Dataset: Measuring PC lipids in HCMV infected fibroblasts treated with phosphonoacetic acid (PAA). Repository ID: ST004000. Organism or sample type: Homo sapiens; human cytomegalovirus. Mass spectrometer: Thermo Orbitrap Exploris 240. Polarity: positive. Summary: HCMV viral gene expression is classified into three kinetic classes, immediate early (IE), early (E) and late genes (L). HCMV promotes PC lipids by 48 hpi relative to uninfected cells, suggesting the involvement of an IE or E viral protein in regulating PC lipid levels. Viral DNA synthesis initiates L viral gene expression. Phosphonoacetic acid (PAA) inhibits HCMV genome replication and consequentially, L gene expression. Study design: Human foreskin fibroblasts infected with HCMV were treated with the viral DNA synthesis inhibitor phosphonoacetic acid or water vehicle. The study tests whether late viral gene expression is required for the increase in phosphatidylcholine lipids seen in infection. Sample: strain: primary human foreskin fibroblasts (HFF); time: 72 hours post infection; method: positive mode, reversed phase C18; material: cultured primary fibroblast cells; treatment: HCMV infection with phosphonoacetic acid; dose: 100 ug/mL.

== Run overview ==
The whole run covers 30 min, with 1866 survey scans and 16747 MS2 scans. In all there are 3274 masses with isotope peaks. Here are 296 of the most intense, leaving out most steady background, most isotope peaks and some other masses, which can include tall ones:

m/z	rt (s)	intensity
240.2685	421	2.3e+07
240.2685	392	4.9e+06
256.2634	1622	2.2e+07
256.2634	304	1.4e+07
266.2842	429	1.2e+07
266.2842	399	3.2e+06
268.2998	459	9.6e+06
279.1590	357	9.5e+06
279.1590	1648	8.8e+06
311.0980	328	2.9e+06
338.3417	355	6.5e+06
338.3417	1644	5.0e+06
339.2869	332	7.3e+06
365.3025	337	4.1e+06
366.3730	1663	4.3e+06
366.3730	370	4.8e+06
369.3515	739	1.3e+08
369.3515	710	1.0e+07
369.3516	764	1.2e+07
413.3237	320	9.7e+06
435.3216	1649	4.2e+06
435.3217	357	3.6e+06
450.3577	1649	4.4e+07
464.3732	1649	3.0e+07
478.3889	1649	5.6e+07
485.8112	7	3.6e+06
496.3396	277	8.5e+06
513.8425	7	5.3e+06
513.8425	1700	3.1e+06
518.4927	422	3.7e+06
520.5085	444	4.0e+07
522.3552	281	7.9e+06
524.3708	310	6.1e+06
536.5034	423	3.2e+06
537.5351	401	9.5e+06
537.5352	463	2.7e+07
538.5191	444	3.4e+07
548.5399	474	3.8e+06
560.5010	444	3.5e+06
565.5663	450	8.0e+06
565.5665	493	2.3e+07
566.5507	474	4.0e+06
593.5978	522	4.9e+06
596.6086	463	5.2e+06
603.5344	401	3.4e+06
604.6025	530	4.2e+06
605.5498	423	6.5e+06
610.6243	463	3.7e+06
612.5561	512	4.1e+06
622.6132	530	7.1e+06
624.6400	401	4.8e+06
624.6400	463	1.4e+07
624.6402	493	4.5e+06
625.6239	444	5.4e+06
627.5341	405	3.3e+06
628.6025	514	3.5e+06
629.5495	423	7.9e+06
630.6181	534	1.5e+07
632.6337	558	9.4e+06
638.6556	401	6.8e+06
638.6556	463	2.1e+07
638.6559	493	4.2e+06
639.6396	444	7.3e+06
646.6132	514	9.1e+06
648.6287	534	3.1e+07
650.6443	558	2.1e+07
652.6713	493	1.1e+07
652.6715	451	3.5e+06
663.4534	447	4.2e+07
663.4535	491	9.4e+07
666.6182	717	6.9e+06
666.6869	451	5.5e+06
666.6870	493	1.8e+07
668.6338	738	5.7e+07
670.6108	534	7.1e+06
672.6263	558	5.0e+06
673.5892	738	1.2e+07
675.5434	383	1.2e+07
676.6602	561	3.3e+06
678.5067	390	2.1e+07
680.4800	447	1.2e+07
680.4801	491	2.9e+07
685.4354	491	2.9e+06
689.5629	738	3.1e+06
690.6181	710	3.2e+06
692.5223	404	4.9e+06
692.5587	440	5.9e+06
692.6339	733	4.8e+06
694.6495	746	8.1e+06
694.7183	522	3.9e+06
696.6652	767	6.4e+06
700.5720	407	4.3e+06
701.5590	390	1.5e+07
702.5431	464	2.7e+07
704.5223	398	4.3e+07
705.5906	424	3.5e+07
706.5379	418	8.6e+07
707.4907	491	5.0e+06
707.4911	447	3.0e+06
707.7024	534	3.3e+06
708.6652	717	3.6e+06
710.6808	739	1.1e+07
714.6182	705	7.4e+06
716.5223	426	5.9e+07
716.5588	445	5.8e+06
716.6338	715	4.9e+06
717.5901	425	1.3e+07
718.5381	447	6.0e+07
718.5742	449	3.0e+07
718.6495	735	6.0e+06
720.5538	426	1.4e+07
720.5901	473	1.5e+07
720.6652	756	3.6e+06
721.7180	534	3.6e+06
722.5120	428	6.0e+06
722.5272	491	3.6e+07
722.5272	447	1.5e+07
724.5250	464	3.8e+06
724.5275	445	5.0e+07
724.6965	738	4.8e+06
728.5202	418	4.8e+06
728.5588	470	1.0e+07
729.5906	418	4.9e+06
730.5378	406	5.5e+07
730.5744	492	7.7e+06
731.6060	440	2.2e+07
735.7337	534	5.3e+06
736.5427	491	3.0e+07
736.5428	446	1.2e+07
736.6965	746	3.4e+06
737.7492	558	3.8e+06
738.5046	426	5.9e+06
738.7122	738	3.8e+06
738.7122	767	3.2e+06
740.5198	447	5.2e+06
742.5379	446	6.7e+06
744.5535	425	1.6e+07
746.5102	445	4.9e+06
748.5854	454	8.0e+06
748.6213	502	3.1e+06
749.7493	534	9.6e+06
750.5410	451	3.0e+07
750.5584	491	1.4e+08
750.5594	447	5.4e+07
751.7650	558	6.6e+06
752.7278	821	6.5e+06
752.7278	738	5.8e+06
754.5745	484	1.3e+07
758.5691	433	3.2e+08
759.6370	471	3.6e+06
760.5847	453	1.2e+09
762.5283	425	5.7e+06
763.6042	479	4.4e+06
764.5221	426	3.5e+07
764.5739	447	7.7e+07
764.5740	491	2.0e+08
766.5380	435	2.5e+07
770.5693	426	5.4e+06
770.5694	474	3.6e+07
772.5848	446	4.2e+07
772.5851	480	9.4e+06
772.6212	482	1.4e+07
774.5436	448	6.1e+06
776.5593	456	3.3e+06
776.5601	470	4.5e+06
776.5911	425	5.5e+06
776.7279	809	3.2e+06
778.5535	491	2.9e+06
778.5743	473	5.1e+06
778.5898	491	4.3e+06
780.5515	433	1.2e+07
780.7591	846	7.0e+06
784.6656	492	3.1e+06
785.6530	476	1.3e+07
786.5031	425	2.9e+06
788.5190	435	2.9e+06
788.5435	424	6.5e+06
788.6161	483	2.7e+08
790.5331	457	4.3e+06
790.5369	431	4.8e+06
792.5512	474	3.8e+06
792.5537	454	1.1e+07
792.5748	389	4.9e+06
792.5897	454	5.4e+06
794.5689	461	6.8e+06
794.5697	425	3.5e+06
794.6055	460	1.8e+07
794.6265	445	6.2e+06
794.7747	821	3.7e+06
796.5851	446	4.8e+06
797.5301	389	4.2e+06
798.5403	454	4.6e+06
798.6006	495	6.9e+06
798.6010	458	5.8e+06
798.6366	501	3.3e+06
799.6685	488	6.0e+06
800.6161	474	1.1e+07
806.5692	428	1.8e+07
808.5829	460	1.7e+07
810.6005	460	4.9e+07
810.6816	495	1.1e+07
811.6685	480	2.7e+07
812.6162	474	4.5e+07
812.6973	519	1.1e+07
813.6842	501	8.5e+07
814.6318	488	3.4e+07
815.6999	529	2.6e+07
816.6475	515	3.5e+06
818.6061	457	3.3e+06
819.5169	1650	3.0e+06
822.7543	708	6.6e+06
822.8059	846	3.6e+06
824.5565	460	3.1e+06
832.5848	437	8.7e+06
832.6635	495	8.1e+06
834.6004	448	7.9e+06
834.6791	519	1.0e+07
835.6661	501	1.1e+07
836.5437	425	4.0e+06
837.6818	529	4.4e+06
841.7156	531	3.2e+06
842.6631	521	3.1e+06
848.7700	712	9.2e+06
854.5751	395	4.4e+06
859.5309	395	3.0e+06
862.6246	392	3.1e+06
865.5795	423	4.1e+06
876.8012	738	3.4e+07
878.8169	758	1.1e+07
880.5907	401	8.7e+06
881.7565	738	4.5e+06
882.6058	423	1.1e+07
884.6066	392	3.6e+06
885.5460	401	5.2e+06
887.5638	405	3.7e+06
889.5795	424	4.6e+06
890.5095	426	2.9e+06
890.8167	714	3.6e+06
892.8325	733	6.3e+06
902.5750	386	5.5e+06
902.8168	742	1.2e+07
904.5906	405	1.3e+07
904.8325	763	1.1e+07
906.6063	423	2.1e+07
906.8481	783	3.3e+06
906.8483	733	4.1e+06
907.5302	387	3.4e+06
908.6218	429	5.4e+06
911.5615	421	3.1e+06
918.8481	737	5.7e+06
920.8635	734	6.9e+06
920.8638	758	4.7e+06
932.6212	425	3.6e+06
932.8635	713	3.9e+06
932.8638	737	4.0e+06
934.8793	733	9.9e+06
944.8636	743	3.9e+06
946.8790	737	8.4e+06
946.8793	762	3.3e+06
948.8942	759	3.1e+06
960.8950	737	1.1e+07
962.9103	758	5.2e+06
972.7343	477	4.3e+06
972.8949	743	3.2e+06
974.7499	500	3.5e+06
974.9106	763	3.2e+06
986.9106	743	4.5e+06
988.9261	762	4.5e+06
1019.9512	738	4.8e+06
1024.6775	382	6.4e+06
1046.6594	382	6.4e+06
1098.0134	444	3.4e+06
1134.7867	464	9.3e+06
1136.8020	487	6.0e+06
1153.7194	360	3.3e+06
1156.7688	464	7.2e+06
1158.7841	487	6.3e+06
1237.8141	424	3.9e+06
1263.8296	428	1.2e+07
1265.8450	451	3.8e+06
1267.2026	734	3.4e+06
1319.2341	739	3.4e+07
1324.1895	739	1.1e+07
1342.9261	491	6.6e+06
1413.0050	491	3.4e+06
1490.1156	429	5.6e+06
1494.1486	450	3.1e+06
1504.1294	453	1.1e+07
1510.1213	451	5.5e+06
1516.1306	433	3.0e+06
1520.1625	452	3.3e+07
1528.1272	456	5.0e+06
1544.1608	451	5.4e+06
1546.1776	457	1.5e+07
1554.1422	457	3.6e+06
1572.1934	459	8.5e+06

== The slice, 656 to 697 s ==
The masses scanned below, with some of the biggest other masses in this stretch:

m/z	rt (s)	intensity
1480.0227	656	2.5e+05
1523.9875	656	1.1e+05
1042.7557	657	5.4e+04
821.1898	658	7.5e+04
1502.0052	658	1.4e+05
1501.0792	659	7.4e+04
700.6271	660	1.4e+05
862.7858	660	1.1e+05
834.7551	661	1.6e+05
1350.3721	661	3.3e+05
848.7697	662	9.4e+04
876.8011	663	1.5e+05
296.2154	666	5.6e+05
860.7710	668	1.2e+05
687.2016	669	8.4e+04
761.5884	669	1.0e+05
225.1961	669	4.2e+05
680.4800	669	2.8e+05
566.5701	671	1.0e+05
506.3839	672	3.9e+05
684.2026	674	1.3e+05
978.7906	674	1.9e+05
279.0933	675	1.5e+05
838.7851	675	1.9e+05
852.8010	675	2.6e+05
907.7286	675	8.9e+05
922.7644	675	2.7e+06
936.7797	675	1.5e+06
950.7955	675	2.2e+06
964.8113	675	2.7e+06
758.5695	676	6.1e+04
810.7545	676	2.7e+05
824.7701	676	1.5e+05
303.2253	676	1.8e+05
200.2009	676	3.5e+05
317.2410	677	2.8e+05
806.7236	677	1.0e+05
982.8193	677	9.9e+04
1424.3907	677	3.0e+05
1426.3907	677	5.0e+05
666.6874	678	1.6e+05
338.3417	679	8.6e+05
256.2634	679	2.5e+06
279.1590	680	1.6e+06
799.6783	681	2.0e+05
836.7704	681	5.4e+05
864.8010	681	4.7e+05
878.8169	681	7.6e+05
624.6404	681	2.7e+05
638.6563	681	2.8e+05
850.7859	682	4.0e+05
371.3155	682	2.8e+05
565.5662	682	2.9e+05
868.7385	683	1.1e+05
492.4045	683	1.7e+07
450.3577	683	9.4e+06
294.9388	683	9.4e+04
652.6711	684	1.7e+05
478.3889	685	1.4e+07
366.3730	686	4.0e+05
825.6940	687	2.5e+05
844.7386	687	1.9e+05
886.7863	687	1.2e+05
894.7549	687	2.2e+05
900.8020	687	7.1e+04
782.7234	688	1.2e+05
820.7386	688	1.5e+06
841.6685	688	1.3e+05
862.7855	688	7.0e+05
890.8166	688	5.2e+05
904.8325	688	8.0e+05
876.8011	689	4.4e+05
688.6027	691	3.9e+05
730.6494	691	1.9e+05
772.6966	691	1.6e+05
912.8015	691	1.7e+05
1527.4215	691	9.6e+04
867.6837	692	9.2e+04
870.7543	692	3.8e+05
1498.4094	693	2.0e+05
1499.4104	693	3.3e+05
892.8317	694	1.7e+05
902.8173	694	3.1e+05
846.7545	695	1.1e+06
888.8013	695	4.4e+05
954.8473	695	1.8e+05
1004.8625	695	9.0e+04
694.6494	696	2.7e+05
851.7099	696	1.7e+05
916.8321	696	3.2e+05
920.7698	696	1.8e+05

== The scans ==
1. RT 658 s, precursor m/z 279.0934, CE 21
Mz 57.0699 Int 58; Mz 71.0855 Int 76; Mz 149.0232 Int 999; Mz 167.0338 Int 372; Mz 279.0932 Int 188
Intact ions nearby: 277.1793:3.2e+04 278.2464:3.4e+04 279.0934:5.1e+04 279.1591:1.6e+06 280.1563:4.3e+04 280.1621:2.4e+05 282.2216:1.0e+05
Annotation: No formula scored well. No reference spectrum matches. The spectrum may be mixed.

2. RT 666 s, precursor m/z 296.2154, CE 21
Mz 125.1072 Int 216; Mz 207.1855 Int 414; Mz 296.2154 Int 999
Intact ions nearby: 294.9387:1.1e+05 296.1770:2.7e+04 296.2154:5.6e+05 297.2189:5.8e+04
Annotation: Ranked ion formulas (unconfirmed): C16H30N3S+, score 0.85. If right, neutral C16H29N3S, [M+H]+. Assuming C16H30N3S+: assigned product ions: 207.1855 C13H23N2+, 125.1072 C7H13N2+. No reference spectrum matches.

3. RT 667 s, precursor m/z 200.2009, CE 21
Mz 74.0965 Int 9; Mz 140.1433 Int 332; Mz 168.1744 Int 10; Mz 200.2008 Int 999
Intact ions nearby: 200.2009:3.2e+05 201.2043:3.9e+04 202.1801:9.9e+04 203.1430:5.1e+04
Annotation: C12H26NO+; most likely C12H25NO as [M+H]+. No structure assigned. Confidence 0.76.
Peak formulas, by exact mass: 140.1433 C9H18N+ (loss of C3H8O); 200.2008 C12H26NO+ (precursor)

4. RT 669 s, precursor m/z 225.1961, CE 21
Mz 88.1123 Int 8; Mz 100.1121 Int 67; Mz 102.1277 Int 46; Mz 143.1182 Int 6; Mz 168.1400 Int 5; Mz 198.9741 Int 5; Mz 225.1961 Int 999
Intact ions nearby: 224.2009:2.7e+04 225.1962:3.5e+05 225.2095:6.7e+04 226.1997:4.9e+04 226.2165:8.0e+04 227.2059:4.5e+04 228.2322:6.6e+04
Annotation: C13H24N2O, seen as [M+H]+; assigned to Dicyclohexylurea, O=C(NC1CCCCC1)NC1CCCCC1. Confidence 0.92.
Peak formulas, by exact mass: 88.1123 C5H14N+ (loss of C8H11NO); 100.1121 C6H14N+ from *NC1CCCCC1; 102.1277 C6H16N+ (loss of C7H9NO); 143.1182 C7H15N2O+ from *NC(=O)NC1CCCCC1; 225.1961 C13H25N2O+ (precursor)
Candidates for C13H24N2O [M+H]+, with the chance of each: 92% Dicyclohexylurea, O=C(NC1CCCCC1)NC1CCCCC1; 8% not listed

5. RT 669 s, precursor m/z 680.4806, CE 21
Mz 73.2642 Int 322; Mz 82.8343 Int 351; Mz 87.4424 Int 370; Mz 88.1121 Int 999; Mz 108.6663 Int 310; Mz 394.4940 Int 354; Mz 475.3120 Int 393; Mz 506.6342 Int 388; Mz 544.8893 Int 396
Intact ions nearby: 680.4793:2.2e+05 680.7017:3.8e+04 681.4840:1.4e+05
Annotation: The ion is C42H67NO4P+. Another ion of the same compound would help confirm this. Much of the strong signal is not assigned to this ion.

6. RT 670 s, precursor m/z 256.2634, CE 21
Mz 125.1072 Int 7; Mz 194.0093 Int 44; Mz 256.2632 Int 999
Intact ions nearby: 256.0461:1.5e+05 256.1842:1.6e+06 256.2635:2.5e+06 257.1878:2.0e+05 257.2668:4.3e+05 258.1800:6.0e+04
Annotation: The ion is C16H34NO+. May be an in-source fragment.

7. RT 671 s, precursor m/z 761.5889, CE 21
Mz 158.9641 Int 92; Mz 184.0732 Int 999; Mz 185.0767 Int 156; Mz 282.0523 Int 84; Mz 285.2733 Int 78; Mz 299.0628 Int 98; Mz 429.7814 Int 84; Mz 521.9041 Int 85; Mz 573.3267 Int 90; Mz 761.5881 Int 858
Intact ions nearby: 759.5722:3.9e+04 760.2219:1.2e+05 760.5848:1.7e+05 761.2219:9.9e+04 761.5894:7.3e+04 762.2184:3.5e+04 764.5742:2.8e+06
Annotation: [M+H]+ of PC 34:1, C42H82NO8P. What was isolated is the M+1 isotope of that ion. Confidence 0.90. The spectrum may be mixed.

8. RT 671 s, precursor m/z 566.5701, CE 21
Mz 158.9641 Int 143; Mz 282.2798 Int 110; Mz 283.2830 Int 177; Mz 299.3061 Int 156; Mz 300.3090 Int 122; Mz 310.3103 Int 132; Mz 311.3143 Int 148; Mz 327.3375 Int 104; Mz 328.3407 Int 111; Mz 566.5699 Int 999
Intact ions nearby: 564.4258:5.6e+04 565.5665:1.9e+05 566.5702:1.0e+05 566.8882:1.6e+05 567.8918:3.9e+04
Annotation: The ion is C36H73N2O2+. What was isolated is the M+1 isotope of that ion. The spectrum may be mixed.

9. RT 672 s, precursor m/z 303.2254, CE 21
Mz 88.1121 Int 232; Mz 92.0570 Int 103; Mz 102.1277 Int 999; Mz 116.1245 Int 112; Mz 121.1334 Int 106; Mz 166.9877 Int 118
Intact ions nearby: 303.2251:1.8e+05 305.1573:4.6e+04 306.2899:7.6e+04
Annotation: No formula scored well. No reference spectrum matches.

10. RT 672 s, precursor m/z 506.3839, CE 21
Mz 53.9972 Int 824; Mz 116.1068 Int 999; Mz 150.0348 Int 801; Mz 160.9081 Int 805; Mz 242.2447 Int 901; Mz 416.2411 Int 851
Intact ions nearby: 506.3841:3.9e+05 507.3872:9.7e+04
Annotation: Best ion formula, uncertain: C30H52NO5+.

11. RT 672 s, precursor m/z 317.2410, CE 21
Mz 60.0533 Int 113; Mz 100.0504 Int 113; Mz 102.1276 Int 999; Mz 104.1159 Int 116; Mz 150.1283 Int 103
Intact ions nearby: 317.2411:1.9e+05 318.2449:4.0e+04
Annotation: No formula scored well. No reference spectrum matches.

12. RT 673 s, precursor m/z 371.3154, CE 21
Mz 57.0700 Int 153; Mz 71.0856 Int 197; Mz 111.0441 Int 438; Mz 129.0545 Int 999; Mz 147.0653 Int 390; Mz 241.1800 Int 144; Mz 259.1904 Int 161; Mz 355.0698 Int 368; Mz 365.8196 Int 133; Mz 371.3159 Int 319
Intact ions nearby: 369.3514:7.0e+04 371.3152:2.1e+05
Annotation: [M+H]+ of C22H42O4, probably Di(2-ethylhexyl) adipate, CCCCC(CC)COC(=O)CCCCC(=O)OCC(CC)CCCC. Confidence 0.86.
Peak formulas, by exact mass: 57.0700 C4H9+ from *CCCC; 71.0856 C5H11+; 111.0441 C6H7O2+; 129.0545 C6H9O3+; 147.0653 C6H11O4+; 241.1800 C14H25O3+ from *C(=O)CCCCC(=O)OCC(CC)CCCC; 259.1904 C14H27O4+ from *OC(=O)CCCCC(=O)OCC(CC)CCCC; 371.3159 C22H43O4+ (precursor)
Candidates for C22H42O4 [M+H]+, with the chance of each: 86% Di(2-ethylhexyl) adipate, CCCCC(CC)COC(=O)CCCCC(=O)OCC(CC)CCCC; 3% Dioctyl adipate, CCCCCCCCOC(=O)CCCCC(=O)OCCCCCCCC; 11% not listed

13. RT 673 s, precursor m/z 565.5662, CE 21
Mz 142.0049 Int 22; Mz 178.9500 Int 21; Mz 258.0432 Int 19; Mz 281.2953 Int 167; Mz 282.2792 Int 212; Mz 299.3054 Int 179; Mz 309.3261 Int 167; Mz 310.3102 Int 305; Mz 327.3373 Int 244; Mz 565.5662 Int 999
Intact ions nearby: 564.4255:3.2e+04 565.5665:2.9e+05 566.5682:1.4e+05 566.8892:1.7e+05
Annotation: [M+H]+ of C36H72N2O2; probably N-[2-(hexadecanoylamino)ethyl]octadecanamide, CCCCCCCCCCCCCCCCCC(=O)NCCNC(=O)CCCCCCCCCCCCCCC or a near isomer. Confidence 0.72.
Peak formulas, by exact mass: 281.2953 C18H37N2+; 282.2792 C18H36NO+; 299.3054 C18H39N2O+; 309.3261 C20H41N2+; 310.3102 C20H40NO+; 327.3373 C20H43N2O+; 565.5662 C36H73N2O2+ (precursor)

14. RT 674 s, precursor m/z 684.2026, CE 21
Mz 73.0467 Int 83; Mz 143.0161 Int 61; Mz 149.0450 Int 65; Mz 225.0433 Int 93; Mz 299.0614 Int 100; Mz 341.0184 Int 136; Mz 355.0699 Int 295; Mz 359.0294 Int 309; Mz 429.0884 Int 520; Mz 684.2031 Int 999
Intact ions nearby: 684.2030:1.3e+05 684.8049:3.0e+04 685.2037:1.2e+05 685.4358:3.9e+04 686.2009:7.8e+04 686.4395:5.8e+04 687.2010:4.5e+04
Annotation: Reads as siloxane background ion. Confidence 0.95.

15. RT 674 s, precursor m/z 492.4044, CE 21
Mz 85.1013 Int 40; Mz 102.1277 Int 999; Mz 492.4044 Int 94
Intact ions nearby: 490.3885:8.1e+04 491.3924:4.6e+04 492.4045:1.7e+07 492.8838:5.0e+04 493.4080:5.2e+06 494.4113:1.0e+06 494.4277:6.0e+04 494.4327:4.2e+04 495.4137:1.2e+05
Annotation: Best ion formula, uncertain: C30H54NO4+. A better scan would help confirm this. Confidence 0.80.
Peak formulas, by exact mass: 85.1013 C6H13+; 492.4044 C30H54NO4+ (precursor)

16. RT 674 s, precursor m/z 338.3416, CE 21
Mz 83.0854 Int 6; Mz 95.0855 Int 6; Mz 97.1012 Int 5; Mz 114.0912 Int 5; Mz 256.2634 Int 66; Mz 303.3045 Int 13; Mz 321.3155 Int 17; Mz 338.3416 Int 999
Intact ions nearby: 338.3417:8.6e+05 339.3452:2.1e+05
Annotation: C22H44NO+; most likely C22H43NO as [M+H]+. No structure assigned. Confidence 0.75.
Peak formulas, by exact mass: 83.0854 C6H11+; 95.0855 C7H11+; 97.1012 C7H13+; 114.0912 C6H12NO+; 256.2634 C16H34NO+ (loss of C6H10); 303.3045 C22H39+ (loss of H2O + NH3); 321.3155 C22H41O+ (loss of NH3); 338.3416 C22H44NO+ (precursor)
Candidates for C22H43NO [M+H]+, with the chance of each: 11% N-cyclohexylhexadecanamide, CCCCCCCCCCCCCCCC(=O)NC1CCCCC1; 89% not listed

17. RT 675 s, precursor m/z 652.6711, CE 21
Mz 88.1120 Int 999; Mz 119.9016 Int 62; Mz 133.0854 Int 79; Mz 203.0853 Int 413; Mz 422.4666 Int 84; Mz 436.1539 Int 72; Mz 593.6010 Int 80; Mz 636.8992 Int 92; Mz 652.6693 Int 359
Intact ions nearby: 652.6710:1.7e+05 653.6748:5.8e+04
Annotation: Ranked ion formulas (unconfirmed): C41H86N3O2+, score 0.12. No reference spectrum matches.

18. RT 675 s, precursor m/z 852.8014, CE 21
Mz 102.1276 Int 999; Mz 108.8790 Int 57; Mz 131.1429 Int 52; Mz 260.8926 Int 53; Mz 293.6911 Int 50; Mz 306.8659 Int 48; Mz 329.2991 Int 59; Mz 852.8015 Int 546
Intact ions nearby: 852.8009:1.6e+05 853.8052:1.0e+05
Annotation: Best ion formula, uncertain: C53H106NO6+. Confidence 0.68.
Peak formulas, by exact mass: 131.1429 C8H19O+; 852.8015 C53H106NO6+ (precursor)

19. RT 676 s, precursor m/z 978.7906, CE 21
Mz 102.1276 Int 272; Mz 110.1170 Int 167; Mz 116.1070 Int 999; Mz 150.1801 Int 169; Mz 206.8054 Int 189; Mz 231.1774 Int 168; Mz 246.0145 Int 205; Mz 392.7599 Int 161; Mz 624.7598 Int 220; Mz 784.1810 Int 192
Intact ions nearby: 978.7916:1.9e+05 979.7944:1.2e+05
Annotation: No formula scored well. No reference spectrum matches.

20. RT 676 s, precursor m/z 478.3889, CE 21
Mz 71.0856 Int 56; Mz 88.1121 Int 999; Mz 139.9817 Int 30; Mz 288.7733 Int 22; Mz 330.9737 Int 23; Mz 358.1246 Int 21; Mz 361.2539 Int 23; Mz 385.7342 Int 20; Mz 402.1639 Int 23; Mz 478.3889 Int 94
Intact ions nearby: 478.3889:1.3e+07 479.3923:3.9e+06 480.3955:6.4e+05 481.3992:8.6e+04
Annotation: Best ion formula, uncertain: C29H52NO4+. Confidence 0.87.
Peak formulas, by exact mass: 71.0856 C5H11+; 88.1121 C5H14N+; 478.3889 C29H52NO4+ (precursor)

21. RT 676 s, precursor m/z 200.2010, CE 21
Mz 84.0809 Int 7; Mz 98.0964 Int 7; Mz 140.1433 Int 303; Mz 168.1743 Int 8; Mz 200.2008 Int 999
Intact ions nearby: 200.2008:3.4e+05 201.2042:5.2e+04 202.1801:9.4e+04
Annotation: C12H26NO+; most likely C12H25NO as [M+H]+. No structure assigned. Confidence 0.88.
Peak formulas, by exact mass: 140.1433 C9H18N+ (loss of C3H8O); 200.2008 C12H26NO+ (precursor)

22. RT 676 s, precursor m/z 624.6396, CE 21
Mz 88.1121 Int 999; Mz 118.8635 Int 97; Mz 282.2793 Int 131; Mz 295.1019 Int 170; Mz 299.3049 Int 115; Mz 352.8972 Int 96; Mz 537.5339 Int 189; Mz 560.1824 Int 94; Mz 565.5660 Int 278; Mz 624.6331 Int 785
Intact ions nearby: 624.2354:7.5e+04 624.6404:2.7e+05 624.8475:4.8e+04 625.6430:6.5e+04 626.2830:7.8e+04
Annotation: Mass differences fit C3H9N to 565.5660. Ranked ion formulas (unconfirmed): C39H82N3O2+, score 0.14. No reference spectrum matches.

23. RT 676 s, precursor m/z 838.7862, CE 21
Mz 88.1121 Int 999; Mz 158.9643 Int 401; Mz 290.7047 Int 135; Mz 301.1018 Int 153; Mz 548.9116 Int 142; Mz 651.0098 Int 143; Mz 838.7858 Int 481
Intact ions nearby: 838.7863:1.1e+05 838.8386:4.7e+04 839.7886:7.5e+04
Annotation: Best ion formula, uncertain: C52H104NO6+. Confidence 0.63.

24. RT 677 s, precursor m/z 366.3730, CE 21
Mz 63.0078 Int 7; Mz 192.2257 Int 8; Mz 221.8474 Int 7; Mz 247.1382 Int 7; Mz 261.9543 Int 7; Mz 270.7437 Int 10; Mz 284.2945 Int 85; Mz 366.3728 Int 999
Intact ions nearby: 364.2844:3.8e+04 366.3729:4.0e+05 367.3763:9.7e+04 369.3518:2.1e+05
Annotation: Best ion formula, uncertain: C24H48NO+. Confidence 0.84.
Peak formulas, by exact mass: 284.2945 C18H38NO+ (loss of C6H10); 366.3728 C24H48NO+ (precursor)
Candidates for C24H47NO [M+H]+, with the chance of each: 12% N-cyclohexyloctadecanamide, CCCCCCCCCCCCCCCCCC(=O)NC1CCCCC1; 88% not listed

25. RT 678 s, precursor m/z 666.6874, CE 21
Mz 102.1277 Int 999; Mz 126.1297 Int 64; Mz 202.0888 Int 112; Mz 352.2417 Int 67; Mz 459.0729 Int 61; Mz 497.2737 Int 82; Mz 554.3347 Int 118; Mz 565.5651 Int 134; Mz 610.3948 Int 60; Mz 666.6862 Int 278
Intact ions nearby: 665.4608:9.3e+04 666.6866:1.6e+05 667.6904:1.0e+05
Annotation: Ranked ion formulas (unconfirmed): C42H88N3O2+, score 0.11. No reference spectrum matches.

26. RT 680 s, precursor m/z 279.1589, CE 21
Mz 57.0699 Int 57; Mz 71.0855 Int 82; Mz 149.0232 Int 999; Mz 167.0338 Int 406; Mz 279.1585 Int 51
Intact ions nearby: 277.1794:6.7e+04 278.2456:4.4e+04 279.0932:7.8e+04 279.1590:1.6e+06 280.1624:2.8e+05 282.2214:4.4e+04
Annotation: Tentatively MEHP, CCCCC(CC)COC(=O)c1ccccc1C(=O)O (C16H22O4, [M+H]+). Confidence 0.67.
Peak formulas, by exact mass: 57.0699 C4H9+; 71.0855 C5H11+; 149.0232 C8H5O3+ (loss of C8H18O); 167.0338 C8H7O4+ (loss of C8H16); 279.1585 C16H23O4+ (precursor)
Candidates for C16H22O4 [M+H]+, with the chance of each: 67% MEHP, CCCCC(CC)COC(=O)c1ccccc1C(=O)O; 4% Octyl hydrogen phthalate, CCCCCCCCOC(=O)c1ccccc1C(=O)O; 29% not listed

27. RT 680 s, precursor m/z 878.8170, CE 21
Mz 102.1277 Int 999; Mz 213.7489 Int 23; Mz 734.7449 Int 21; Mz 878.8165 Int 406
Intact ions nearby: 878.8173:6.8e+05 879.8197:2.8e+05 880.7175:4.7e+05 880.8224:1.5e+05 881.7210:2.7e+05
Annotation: Best ion formula, uncertain: C55H108NO6+. Confidence 0.74.

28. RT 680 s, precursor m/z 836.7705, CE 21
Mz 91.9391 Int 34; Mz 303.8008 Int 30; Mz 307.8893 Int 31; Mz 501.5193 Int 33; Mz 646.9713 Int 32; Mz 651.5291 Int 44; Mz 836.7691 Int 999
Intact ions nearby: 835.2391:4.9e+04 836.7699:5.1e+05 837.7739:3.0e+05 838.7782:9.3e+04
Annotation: Best ion formula, uncertain: C52H102NO6+. A better scan would help confirm this.

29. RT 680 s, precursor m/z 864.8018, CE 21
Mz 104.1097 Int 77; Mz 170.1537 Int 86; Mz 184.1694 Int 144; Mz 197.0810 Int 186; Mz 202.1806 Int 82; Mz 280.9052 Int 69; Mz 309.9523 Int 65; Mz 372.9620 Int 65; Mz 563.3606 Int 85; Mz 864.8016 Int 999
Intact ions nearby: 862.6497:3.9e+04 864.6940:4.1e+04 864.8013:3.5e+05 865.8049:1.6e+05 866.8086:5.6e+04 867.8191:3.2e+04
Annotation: Best ion formula, uncertain: C54H106NO6+. A better scan would help confirm this. Confidence 0.75.
Peak formulas, by exact mass: 170.1537 C10H20NO+; 184.1694 C11H22NO+; 197.0810 C10H13O4+; 202.1806 C11H24NO2+; 864.8016 C54H106NO6+ (precursor)

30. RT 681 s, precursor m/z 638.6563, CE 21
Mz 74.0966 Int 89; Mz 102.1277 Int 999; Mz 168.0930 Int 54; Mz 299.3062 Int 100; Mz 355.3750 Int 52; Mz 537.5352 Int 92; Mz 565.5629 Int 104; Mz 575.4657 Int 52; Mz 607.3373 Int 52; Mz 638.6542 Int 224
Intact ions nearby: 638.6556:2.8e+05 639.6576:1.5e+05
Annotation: Ranked ion formulas (unconfirmed): C40H84N3O2+, score 0.34. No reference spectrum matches.

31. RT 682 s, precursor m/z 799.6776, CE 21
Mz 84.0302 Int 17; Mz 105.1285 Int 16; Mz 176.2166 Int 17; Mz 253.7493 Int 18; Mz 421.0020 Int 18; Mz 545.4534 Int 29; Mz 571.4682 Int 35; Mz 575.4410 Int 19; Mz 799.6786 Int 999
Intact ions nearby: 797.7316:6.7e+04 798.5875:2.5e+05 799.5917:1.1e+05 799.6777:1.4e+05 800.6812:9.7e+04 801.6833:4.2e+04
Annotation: Best ion formula, uncertain: C49H92NaO6+. Another ion of the same compound would help confirm this.

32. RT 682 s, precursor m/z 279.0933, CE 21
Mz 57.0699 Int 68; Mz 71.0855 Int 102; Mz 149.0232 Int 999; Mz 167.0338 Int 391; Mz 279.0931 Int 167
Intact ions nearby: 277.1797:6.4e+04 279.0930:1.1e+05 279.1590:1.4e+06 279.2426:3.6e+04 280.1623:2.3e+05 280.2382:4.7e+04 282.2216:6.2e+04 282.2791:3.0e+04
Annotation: No formula scored well. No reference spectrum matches. The spectrum may be mixed.

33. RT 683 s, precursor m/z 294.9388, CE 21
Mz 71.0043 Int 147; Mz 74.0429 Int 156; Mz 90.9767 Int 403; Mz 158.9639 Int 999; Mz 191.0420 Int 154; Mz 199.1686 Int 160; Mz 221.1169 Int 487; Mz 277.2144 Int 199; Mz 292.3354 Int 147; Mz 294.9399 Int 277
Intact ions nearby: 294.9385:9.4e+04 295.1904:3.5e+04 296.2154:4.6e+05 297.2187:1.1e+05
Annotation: Reads as salt cluster ion. Confidence 0.95.

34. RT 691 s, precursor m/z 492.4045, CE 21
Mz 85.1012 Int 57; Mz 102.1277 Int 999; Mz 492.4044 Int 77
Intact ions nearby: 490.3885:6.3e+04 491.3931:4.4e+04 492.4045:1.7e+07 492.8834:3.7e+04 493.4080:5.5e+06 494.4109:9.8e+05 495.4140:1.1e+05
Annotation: Tentatively CCCCCCNC(=O)CCC(C)C1CCC2C3C(O)CC4CC(O)CCC4(C)C3CC(O)C12C (C30H53NO4, [M+H]+). Confidence 0.51.
Peak formulas, by exact mass: 85.1012 C6H13+; 102.1277 C6H16N+; 492.4044 C30H54NO4+ (precursor)
Candidates for C30H53NO4 [M+H]+, with the chance of each: 51% CCCCCCNC(=O)CCC(C)C1CCC2C3C(O)CC4CC(O)CCC4(C)C3CC(O)C12C; 4% CCCCCCNC(=O)CCC(C)C1CCC2C3C(O)C(O)C4CC(O)CCC4(C)C3CCC12C (in silico); 45% not listed

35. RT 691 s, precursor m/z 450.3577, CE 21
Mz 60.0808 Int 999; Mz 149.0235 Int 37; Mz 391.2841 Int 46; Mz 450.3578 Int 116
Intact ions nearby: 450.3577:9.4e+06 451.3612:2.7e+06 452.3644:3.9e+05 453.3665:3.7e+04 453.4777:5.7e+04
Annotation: The ion is C27H48NO4+. Confidence 0.97.
Peak formulas, by exact mass: 60.0808 C3H10N+; 391.2841 C24H39O4+ (loss of C3H9N); 450.3578 C27H48NO4+ (precursor)

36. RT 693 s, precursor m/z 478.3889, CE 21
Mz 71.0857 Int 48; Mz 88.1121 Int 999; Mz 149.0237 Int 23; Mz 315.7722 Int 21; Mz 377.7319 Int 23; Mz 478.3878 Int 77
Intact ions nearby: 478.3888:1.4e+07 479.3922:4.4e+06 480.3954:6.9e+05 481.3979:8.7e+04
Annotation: Best ion formula, uncertain: C29H52NO4+. Confidence 0.74.
Peak formulas, by exact mass: 71.0857 C5H11+; 88.1121 C5H14N+; 478.3878 C29H52NO4+ (precursor)

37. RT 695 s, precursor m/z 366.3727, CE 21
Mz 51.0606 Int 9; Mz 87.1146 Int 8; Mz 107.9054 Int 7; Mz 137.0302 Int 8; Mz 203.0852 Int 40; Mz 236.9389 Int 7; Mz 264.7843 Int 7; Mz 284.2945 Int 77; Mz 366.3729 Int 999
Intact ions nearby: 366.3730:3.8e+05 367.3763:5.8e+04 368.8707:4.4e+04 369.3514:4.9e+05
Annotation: The ion is C24H48NO+. A better scan would help confirm this. Confidence 0.95.
Peak formulas, by exact mass: 284.2945 C18H38NO+ (loss of C6H10); 366.3729 C24H48NO+ (precursor)

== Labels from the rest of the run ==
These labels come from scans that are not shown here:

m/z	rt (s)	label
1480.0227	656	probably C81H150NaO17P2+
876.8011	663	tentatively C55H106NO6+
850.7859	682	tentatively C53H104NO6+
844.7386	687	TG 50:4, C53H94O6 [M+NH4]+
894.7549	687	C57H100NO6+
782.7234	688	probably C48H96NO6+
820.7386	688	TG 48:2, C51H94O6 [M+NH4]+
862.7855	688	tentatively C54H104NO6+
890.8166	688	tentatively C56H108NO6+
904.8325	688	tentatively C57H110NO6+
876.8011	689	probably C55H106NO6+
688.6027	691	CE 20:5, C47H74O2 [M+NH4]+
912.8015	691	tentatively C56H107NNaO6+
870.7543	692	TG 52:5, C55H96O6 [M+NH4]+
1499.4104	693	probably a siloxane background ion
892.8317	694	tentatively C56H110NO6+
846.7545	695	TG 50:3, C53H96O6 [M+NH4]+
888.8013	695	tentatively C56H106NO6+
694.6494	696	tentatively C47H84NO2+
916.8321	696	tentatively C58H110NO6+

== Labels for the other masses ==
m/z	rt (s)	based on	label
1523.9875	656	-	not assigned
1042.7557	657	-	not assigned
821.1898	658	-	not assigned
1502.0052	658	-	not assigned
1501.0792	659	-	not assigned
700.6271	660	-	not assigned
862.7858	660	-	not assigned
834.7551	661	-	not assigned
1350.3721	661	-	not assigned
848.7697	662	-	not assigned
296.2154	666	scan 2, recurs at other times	not assigned (perhaps background, or a peak's tail)
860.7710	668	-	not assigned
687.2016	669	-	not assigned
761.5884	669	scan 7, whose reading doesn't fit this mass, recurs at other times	not assigned (perhaps background, or a peak's tail)
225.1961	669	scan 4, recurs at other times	Dicyclohexylurea, C13H24N2O [M+H]+, usually a lab contaminant (perhaps background, or a peak's tail)
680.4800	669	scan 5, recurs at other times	probably C42H67NO4P+ (the spectrum may be mixed) (perhaps background, or a peak's tail)
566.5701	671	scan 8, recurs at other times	perhaps an isotope peak of C36H73N2O2+ (perhaps background, or a peak's tail)
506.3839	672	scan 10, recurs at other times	tentatively C30H52NO5+ (perhaps background, or a peak's tail)
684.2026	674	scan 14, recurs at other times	probably a siloxane background ion (perhaps background, or a peak's tail)
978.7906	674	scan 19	not assigned
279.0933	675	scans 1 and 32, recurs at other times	not assigned (perhaps background, or a peak's tail)
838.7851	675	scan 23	tentatively C52H104NO6+
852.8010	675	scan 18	tentatively C53H106NO6+
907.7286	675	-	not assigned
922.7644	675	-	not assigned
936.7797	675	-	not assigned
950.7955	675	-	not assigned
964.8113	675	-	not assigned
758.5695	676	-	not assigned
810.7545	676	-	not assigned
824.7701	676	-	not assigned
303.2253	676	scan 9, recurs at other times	not assigned (perhaps background, or a peak's tail)
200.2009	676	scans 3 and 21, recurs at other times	probably C12H25NO [M+H]+ (perhaps background, or a peak's tail)
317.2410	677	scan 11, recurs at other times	not assigned (perhaps background, or a peak's tail)
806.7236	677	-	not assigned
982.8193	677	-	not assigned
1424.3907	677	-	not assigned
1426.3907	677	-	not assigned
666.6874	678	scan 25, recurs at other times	not assigned (perhaps background, or a peak's tail)
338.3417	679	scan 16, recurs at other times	probably C22H43NO [M+H]+ (perhaps background, or a peak's tail)
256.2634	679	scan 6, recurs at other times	probably C16H34NO+ (perhaps background, or a peak's tail)
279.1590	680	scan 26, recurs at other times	tentatively MEHP, C16H22O4 [M+H]+, usually a lab contaminant (perhaps background, or a peak's tail)
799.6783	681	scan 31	tentatively C49H92NaO6+
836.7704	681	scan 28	tentatively C52H102NO6+
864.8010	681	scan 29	tentatively C54H106NO6+
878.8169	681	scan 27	tentatively C55H108NO6+
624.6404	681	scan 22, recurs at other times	not assigned (perhaps background, or a peak's tail)
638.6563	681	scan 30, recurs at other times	not assigned (perhaps background, or a peak's tail)
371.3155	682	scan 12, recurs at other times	likely Di(2-ethylhexyl) adipate, C22H42O4 [M+H]+, usually a lab contaminant (perhaps background, or a peak's tail)
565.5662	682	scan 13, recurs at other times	likely N-[2-(hexadecanoylamino)ethyl]octadecanamide or an isomer, C36H72N2O2 [M+H]+, usually a lab contaminant (perhaps background, or a peak's tail)
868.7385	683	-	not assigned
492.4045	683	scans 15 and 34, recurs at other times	tentatively CCCCCCNC(=O)CCC(C)C1CCC2C3C(O)CC4CC(O)CCC4(C)C3CC(O)C12C, C30H53NO4 [M+H]+ (perhaps background, or a peak's tail)
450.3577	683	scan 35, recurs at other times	C27H48NO4+ (perhaps background, or a peak's tail)
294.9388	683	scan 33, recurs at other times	probably a salt cluster ion (perhaps background, or a peak's tail)
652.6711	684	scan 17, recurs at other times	not assigned (perhaps background, or a peak's tail)
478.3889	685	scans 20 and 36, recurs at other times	tentatively C29H52NO4+ (perhaps background, or a peak's tail)
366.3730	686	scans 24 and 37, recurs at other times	tentatively C24H48NO+ (perhaps background, or a peak's tail)
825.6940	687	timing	probably [M+Na]+ of the molecule that gives 820.7386 (TG 48:2)
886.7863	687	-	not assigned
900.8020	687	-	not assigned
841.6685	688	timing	probably [M+K]+ of the molecule that gives 820.7386 (TG 48:2)
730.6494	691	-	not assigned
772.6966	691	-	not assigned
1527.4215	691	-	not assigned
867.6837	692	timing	probably [M+K]+ of the molecule that gives 846.7545 (TG 50:3)
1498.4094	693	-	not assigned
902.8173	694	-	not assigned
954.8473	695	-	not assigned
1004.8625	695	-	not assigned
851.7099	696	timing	probably [M+Na]+ of the molecule that gives 846.7545 (TG 50:3)
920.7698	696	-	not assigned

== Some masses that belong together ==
- At 688 s, 3 masses probably come from one molecule, TG 48:2 (C51H94O6): 820.7386 [M+NH4]+, 825.6940 [M+Na]+ and 841.6685 [M+K]+.
- At 695 s, 3 masses probably come from one molecule, TG 50:3 (C53H96O6): 846.7545 [M+NH4]+, 851.7099 [M+Na]+ and 867.6837 [M+K]+.